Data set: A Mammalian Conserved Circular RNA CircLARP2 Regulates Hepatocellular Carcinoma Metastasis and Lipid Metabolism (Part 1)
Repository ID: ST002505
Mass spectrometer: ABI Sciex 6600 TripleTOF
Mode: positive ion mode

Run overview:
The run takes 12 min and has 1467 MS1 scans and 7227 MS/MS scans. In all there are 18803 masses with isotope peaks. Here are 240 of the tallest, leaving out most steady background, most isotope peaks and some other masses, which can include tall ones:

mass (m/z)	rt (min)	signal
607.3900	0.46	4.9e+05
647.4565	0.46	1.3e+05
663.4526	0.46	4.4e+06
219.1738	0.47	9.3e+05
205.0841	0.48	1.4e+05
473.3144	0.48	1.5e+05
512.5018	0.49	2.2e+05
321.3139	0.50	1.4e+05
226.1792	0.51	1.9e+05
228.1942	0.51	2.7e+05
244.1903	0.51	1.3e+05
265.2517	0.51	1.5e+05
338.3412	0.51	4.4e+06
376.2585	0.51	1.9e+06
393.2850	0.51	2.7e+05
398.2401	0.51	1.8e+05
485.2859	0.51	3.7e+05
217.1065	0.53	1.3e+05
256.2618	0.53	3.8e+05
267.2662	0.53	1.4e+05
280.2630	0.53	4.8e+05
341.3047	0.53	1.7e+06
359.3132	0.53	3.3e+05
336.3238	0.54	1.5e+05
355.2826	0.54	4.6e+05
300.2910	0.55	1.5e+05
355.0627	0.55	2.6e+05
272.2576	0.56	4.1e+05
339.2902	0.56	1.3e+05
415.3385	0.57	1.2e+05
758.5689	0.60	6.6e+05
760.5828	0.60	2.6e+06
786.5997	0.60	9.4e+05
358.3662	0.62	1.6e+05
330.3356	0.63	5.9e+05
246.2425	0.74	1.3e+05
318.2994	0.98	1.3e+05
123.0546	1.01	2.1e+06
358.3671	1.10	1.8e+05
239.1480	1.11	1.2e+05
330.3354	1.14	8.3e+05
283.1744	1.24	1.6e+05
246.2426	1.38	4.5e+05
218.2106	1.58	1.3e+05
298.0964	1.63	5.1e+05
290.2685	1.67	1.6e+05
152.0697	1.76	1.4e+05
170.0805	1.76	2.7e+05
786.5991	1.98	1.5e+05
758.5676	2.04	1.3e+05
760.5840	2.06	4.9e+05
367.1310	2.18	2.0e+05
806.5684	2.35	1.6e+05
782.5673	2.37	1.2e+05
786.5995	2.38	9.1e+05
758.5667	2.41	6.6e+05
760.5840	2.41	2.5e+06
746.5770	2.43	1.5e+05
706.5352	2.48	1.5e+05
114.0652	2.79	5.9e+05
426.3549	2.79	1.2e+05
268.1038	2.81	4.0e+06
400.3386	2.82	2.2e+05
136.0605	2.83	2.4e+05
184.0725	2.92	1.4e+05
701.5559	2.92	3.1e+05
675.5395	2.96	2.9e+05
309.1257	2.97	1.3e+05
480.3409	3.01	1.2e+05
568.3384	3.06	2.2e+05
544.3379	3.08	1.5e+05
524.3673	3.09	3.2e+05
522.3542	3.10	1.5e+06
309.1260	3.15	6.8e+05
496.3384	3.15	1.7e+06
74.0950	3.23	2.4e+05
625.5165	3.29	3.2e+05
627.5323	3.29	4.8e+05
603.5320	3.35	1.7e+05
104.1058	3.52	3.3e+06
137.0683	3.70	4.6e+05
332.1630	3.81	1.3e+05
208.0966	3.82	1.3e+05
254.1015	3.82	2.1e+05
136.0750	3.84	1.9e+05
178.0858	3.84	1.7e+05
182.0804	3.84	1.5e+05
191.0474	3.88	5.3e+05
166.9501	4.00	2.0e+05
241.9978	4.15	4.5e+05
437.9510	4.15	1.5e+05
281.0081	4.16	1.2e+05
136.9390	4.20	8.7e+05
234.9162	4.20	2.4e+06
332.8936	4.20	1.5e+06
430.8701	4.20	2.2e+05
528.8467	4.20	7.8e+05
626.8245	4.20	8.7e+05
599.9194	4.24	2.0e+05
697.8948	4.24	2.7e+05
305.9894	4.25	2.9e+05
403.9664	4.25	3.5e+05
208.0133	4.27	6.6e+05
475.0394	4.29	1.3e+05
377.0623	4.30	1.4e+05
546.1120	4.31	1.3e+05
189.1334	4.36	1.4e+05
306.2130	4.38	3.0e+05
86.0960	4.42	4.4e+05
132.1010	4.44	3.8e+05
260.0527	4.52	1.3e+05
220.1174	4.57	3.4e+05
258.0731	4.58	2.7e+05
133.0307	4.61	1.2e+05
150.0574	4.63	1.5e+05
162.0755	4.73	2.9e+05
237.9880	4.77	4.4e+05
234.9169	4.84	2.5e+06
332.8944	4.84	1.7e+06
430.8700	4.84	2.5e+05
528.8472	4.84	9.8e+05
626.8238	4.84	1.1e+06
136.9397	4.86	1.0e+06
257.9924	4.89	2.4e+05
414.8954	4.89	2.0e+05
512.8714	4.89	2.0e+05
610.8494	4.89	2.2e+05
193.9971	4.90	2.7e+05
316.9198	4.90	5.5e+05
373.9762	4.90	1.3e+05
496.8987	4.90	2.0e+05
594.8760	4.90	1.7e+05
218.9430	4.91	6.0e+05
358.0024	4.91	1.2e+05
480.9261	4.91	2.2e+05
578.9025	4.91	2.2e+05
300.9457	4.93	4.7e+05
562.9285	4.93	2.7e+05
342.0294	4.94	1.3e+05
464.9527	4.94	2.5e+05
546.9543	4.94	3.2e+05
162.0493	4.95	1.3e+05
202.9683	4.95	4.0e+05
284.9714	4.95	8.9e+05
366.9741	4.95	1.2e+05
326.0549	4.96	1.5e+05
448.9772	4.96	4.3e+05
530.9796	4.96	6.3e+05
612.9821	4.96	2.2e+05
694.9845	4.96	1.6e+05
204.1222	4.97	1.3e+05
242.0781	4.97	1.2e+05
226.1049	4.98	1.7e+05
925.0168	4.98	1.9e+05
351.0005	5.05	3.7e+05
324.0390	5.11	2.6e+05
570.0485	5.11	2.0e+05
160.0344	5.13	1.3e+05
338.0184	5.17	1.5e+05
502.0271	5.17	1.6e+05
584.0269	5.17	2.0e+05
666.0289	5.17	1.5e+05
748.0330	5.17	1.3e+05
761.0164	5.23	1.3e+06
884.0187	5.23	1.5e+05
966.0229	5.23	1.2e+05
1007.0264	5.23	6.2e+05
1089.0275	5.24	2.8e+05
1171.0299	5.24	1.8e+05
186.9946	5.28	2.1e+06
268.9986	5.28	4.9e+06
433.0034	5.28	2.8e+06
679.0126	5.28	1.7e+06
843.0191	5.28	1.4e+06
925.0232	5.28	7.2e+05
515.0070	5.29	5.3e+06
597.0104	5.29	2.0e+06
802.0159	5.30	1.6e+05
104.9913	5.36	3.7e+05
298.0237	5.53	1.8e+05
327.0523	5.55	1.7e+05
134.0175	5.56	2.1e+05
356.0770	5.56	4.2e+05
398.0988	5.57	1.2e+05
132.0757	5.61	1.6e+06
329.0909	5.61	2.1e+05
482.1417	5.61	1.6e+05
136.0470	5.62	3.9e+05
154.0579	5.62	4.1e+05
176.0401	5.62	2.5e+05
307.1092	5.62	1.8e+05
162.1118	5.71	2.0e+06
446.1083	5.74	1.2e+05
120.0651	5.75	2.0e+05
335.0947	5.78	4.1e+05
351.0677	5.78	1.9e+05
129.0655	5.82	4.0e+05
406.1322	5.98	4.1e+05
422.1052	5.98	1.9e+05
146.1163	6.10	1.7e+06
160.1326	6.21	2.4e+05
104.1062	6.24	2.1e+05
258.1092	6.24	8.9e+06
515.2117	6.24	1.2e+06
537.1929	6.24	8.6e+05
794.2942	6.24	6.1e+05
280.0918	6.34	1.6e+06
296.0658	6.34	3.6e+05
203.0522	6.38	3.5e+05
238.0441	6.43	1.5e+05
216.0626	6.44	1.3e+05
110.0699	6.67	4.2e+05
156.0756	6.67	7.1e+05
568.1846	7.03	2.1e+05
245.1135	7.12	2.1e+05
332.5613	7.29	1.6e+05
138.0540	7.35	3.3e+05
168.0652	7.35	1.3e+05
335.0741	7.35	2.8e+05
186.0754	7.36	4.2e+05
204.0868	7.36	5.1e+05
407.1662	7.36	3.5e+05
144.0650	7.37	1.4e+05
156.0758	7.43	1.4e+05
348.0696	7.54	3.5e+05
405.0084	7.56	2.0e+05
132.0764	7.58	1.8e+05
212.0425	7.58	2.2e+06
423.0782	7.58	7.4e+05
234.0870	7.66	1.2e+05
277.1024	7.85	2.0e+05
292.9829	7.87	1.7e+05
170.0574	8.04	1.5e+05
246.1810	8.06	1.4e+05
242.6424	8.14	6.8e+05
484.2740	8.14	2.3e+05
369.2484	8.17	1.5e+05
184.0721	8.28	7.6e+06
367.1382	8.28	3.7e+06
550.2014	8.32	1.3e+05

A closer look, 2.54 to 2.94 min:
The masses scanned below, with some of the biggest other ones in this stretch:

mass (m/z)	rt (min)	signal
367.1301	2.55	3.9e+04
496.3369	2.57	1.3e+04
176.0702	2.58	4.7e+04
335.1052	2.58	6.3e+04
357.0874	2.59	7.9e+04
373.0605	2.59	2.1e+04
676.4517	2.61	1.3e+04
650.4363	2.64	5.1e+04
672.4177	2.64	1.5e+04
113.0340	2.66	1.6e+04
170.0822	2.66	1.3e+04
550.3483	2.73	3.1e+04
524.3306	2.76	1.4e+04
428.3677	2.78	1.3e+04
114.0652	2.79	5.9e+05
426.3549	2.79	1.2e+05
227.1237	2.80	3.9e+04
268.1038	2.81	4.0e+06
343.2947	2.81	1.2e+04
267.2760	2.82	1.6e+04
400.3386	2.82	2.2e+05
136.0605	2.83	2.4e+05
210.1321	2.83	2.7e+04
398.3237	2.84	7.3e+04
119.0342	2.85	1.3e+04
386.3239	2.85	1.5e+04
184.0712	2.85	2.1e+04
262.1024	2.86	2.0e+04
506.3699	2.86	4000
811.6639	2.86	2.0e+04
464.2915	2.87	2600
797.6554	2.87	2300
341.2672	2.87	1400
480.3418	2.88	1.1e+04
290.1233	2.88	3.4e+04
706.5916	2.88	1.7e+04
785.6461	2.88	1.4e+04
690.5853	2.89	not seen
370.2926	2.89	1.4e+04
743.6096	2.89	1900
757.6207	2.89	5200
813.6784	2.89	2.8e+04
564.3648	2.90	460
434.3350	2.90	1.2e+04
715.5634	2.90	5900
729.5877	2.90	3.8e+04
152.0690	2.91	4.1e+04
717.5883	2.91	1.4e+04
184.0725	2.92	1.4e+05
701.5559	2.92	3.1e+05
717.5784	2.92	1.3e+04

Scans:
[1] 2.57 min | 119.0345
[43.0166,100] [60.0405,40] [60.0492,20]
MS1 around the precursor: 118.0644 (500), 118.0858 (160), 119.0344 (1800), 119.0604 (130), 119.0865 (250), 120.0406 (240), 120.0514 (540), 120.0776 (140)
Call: Ion formula C5H3N4+; adduct and structure open. This scan alone may not settle the call.

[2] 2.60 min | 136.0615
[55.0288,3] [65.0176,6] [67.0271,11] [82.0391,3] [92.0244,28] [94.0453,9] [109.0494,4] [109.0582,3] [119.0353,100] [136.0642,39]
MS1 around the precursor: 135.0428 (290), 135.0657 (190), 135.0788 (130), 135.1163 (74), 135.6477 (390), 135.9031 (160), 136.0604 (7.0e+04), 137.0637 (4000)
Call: [M+H]+ of Adenine (C5H5N5); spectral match. Nc1ncnc2[nH]cnc12. Class: Organoheterocyclic compounds / Imidazopyrimidines.
Peak formulas, by exact mass:
- 55.0288: C2H3N2+ loss of C3H3N3
- 82.0391: C3H4N3+ loss of C2H2N2
- 92.0244: C4H2N3+ loss of CH4N2
- 109.0494: C4H5N4+ loss of HCN
- 119.0353: C5H3N4+ loss of NH3

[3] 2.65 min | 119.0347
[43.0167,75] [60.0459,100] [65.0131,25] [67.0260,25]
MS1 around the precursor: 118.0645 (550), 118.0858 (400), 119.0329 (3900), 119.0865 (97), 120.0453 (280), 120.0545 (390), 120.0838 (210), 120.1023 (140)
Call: Comes out with scan 2, and together they fit one molecule, C5H5N5, as [M+H]+ there and [M+H-NH3]+ here. The ion is then C5H3N4+.

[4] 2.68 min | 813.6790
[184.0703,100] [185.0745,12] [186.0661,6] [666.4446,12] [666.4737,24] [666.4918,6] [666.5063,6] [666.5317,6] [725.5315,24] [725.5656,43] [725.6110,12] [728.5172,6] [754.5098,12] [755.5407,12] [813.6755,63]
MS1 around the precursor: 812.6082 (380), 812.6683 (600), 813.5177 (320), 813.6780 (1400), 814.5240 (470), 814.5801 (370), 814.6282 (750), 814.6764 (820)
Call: Ion formula C47H94N2O6P+; adduct and structure open. This scan alone may not settle the call.

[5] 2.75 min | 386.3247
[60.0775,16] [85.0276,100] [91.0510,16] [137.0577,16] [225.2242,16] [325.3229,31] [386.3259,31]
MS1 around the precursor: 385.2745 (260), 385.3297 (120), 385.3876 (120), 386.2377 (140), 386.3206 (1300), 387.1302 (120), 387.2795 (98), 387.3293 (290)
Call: Best ion formula, uncertain: C22H44NO4+. Class: Fatty Acyls.
Peak formulas, by exact mass:
- 85.0276: C4H5O2+
- 386.3259: precursor

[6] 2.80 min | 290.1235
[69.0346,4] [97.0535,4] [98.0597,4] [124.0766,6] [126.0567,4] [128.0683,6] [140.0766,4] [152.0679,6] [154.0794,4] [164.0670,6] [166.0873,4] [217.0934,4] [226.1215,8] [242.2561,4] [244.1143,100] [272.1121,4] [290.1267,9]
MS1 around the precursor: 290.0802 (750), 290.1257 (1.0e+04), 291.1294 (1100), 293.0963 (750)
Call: Best ion formula, uncertain: C12H20NO7+. This scan alone may not settle the call.

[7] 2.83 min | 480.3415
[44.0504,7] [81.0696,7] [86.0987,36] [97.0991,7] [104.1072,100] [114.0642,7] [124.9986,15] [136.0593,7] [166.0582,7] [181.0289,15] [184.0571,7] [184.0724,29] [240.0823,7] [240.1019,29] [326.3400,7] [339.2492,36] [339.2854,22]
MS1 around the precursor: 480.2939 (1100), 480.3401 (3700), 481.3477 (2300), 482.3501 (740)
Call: By mass alone: 104.1072 C5H14NO+, 81.0696 C6H9+, 44.0504 C2H6N+. Commonly read as 104.1072 (choline), though other structures fit. No formula scored well. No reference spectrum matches.

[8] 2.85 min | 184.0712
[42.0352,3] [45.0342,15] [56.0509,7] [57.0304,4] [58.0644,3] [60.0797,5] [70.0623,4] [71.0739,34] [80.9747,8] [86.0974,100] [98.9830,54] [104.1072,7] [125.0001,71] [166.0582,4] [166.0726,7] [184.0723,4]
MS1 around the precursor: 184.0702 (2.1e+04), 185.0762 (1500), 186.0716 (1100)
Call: Ion formula C5H15NO4P+; adduct and structure open.
Peak formulas, by exact mass:
- 45.0342: C2H5O+
- 60.0797: C3H10N+
- 80.9747: H2O3P+
- 86.0974: C5H12N+ loss of H3PO4
- 98.9830: H4O4P+ loss of C5H11N
- 104.1072: C5H14NO+ loss of HPO3
- 125.0001: C2H6O4P+ loss of C3H9N
- 184.0723: precursor

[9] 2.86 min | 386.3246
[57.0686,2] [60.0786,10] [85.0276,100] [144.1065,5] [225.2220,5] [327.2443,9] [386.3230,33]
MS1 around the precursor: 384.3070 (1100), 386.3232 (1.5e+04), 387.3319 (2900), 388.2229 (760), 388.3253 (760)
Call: Ion formula C22H44NO4+; adduct and structure open. Class: Fatty Acyls.
Peak formulas, by exact mass:
- 85.0276: C4H5O2+
- 225.2220: C15H29O+
- 386.3230: precursor

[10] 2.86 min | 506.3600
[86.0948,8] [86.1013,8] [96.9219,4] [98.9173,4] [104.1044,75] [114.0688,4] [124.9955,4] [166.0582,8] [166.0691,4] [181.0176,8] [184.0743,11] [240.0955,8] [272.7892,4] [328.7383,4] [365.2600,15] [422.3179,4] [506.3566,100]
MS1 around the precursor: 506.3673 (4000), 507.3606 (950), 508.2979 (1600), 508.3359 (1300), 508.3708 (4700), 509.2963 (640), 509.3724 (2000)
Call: Ion formula C26H53NO6P+; adduct and structure open. This scan alone may not settle the call.

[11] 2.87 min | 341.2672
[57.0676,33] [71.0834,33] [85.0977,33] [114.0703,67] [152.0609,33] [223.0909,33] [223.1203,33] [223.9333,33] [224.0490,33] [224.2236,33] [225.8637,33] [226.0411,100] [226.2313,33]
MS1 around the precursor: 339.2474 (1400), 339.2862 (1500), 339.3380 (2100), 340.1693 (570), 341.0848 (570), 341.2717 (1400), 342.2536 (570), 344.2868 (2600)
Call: Best ion formula, uncertain: C20H37O4+. This ion alone may not settle the call. Much of the strong signal is not assigned to this ion.

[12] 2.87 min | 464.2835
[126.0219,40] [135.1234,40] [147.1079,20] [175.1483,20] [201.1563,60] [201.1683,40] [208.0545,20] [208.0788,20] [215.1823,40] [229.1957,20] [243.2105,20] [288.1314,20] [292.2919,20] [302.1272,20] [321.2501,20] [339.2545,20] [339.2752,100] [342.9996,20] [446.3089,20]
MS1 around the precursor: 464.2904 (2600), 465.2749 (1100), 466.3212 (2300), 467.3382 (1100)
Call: Best ion formula, uncertain: C26H42NO4S+.
Peak formulas, by exact mass:
- 126.0219: C2H8NO3S+
- 175.1483: C13H19+
- 201.1683: C12H25S+
- 208.0788: C11H14NOS+
- 215.1823: C13H27S+
- 229.1957: C17H25+
- 243.2105: C18H27+

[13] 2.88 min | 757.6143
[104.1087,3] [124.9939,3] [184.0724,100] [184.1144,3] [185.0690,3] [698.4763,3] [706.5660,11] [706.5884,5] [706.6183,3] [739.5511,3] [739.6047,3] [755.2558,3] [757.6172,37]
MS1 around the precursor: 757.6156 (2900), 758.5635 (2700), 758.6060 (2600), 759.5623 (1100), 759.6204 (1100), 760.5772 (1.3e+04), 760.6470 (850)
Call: [M+H]+ of SM 38:2;O2, C43H85N2O6P.
Peak formulas, by exact mass:
- 184.0724: C5H15NO4P+
- 757.6172: precursor

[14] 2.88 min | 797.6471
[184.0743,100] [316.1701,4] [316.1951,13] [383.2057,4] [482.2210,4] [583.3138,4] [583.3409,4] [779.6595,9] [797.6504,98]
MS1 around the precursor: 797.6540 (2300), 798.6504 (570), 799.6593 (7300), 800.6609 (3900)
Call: Level 4: C46H90N2O6P+.
Peak formulas, by exact mass:
- 383.2057: C19H32N2O4P+
- 797.6504: precursor

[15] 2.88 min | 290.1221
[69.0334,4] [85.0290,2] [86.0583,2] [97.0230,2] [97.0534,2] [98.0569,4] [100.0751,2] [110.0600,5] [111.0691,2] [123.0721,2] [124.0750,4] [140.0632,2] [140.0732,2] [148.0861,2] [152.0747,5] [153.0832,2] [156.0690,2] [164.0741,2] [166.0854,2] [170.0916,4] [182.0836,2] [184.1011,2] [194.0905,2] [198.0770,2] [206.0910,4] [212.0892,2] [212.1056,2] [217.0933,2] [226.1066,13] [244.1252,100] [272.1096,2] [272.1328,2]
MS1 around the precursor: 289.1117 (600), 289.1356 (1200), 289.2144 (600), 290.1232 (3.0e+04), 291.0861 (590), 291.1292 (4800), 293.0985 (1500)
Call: Best ion formula, uncertain: C12H20NO7+. This scan alone may not settle the call. Much of the strong signal is not assigned to this ion.

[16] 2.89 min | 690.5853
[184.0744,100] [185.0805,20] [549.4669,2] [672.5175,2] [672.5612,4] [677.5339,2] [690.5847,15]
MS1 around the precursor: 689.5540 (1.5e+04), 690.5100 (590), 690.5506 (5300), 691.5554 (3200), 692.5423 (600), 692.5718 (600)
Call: Candidate ion formulas, none certain: C39H80NO8+, score 0.55. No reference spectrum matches.

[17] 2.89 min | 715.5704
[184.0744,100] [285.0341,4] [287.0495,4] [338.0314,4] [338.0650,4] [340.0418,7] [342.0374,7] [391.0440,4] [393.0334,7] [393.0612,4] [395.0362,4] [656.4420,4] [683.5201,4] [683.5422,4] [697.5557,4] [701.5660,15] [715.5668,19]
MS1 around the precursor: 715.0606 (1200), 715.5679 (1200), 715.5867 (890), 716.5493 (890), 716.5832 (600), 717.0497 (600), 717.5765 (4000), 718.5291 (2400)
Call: Probably SM 35:2;O2, C40H79N2O6P, as [M+H]+. The spectrum may be mixed.

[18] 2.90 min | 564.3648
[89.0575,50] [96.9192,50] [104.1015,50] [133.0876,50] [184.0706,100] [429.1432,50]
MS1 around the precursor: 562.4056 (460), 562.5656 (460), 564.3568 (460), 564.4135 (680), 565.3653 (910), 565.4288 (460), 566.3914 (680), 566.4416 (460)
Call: Best ion formula, uncertain: C28H55NO8P+. This ion alone may not settle the call.

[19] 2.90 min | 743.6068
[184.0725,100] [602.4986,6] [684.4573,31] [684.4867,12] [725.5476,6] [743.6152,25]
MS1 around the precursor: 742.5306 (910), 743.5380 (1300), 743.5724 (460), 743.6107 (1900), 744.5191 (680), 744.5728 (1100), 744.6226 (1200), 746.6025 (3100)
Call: Level 3: SM 37:2;O2 | C42H83N2O6P | [M+H]+.
Peak formulas, by exact mass:
- 184.0725: C5H15NO4P+

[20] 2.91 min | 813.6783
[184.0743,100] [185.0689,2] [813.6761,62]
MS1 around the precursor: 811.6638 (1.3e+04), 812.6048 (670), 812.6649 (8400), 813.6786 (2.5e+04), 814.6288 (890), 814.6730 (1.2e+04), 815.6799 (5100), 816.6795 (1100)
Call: Ion C47H94N2O6P+, likely [M+H]+ of C47H93N2O6P; structure open. Class: Sphingolipids.

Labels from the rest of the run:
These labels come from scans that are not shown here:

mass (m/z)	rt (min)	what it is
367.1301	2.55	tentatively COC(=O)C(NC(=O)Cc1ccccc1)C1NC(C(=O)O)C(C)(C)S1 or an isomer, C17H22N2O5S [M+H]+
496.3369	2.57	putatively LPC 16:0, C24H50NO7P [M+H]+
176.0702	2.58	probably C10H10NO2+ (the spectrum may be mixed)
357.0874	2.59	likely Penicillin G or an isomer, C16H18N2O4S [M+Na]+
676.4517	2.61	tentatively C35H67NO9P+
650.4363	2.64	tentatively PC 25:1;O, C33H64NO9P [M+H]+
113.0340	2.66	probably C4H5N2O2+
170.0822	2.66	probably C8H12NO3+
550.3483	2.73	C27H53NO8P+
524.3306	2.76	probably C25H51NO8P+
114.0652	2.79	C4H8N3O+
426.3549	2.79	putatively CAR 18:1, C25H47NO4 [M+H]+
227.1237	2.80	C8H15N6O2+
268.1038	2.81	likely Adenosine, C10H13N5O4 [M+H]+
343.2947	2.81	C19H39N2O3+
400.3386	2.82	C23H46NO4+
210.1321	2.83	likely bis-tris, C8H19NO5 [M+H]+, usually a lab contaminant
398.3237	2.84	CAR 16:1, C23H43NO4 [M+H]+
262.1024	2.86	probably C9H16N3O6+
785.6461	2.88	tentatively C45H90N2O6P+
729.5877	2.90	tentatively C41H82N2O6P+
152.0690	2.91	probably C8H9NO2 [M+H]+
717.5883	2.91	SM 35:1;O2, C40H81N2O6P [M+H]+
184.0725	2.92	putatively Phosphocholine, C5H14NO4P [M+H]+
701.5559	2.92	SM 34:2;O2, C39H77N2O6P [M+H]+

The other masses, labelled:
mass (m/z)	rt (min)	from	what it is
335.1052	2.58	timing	probably [M+H]+ of the molecule that gives 357.0874 (likely Penicillin G or an isomer)
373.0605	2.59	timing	probably [M+K]+ of the molecule that gives 357.0874 (likely Penicillin G or an isomer)
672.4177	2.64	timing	probably [M+Na]+ of the molecule that gives 650.4363 (tentatively PC 25:1;O)
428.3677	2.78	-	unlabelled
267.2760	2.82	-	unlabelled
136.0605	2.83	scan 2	putatively Adenine, C5H5N5 [M+H]+
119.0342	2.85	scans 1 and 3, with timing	probably [M+H-NH3]+ of the molecule that gives 136.0605 (putatively Adenine)
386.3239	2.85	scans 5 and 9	tentatively C22H44NO4+
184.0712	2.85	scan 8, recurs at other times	C5H15NO4P+ (perhaps background, or a peak's tail)
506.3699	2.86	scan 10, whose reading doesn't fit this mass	unlabelled
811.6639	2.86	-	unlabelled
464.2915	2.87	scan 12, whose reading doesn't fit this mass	unlabelled
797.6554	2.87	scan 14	C46H90N2O6P+
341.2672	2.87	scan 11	tentatively C20H37O4+ (the spectrum may be mixed)
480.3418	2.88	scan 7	unlabelled
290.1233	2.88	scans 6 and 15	tentatively C12H20NO7+
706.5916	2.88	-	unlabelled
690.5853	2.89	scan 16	unlabelled
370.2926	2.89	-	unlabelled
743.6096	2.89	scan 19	SM 37:2;O2, C42H83N2O6P [M+H]+
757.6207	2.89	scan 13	SM 38:2;O2, C43H85N2O6P [M+H]+
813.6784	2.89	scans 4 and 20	probably C47H93N2O6P [M+H]+
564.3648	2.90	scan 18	tentatively C28H55NO8P+
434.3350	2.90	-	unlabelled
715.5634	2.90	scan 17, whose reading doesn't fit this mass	unlabelled
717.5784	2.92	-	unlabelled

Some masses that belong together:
- At 2.59 min, 3 masses probably come from one molecule, likely Penicillin G or an isomer (C16H18N2O4S): 357.0874 [M+Na]+, 335.1052 [M+H]+ and 373.0605 [M+K]+.
- At 2.64 min, 2 masses probably come from one molecule, tentatively PC 25:1;O (C33H64NO9P): 650.4363 [M+H]+ and 672.4177 [M+Na]+.
- At 2.83 min, 2 masses probably come from one molecule, putatively Adenine (C5H5N5): 136.0605 [M+H]+ and 119.0342 [M+H-NH3]+.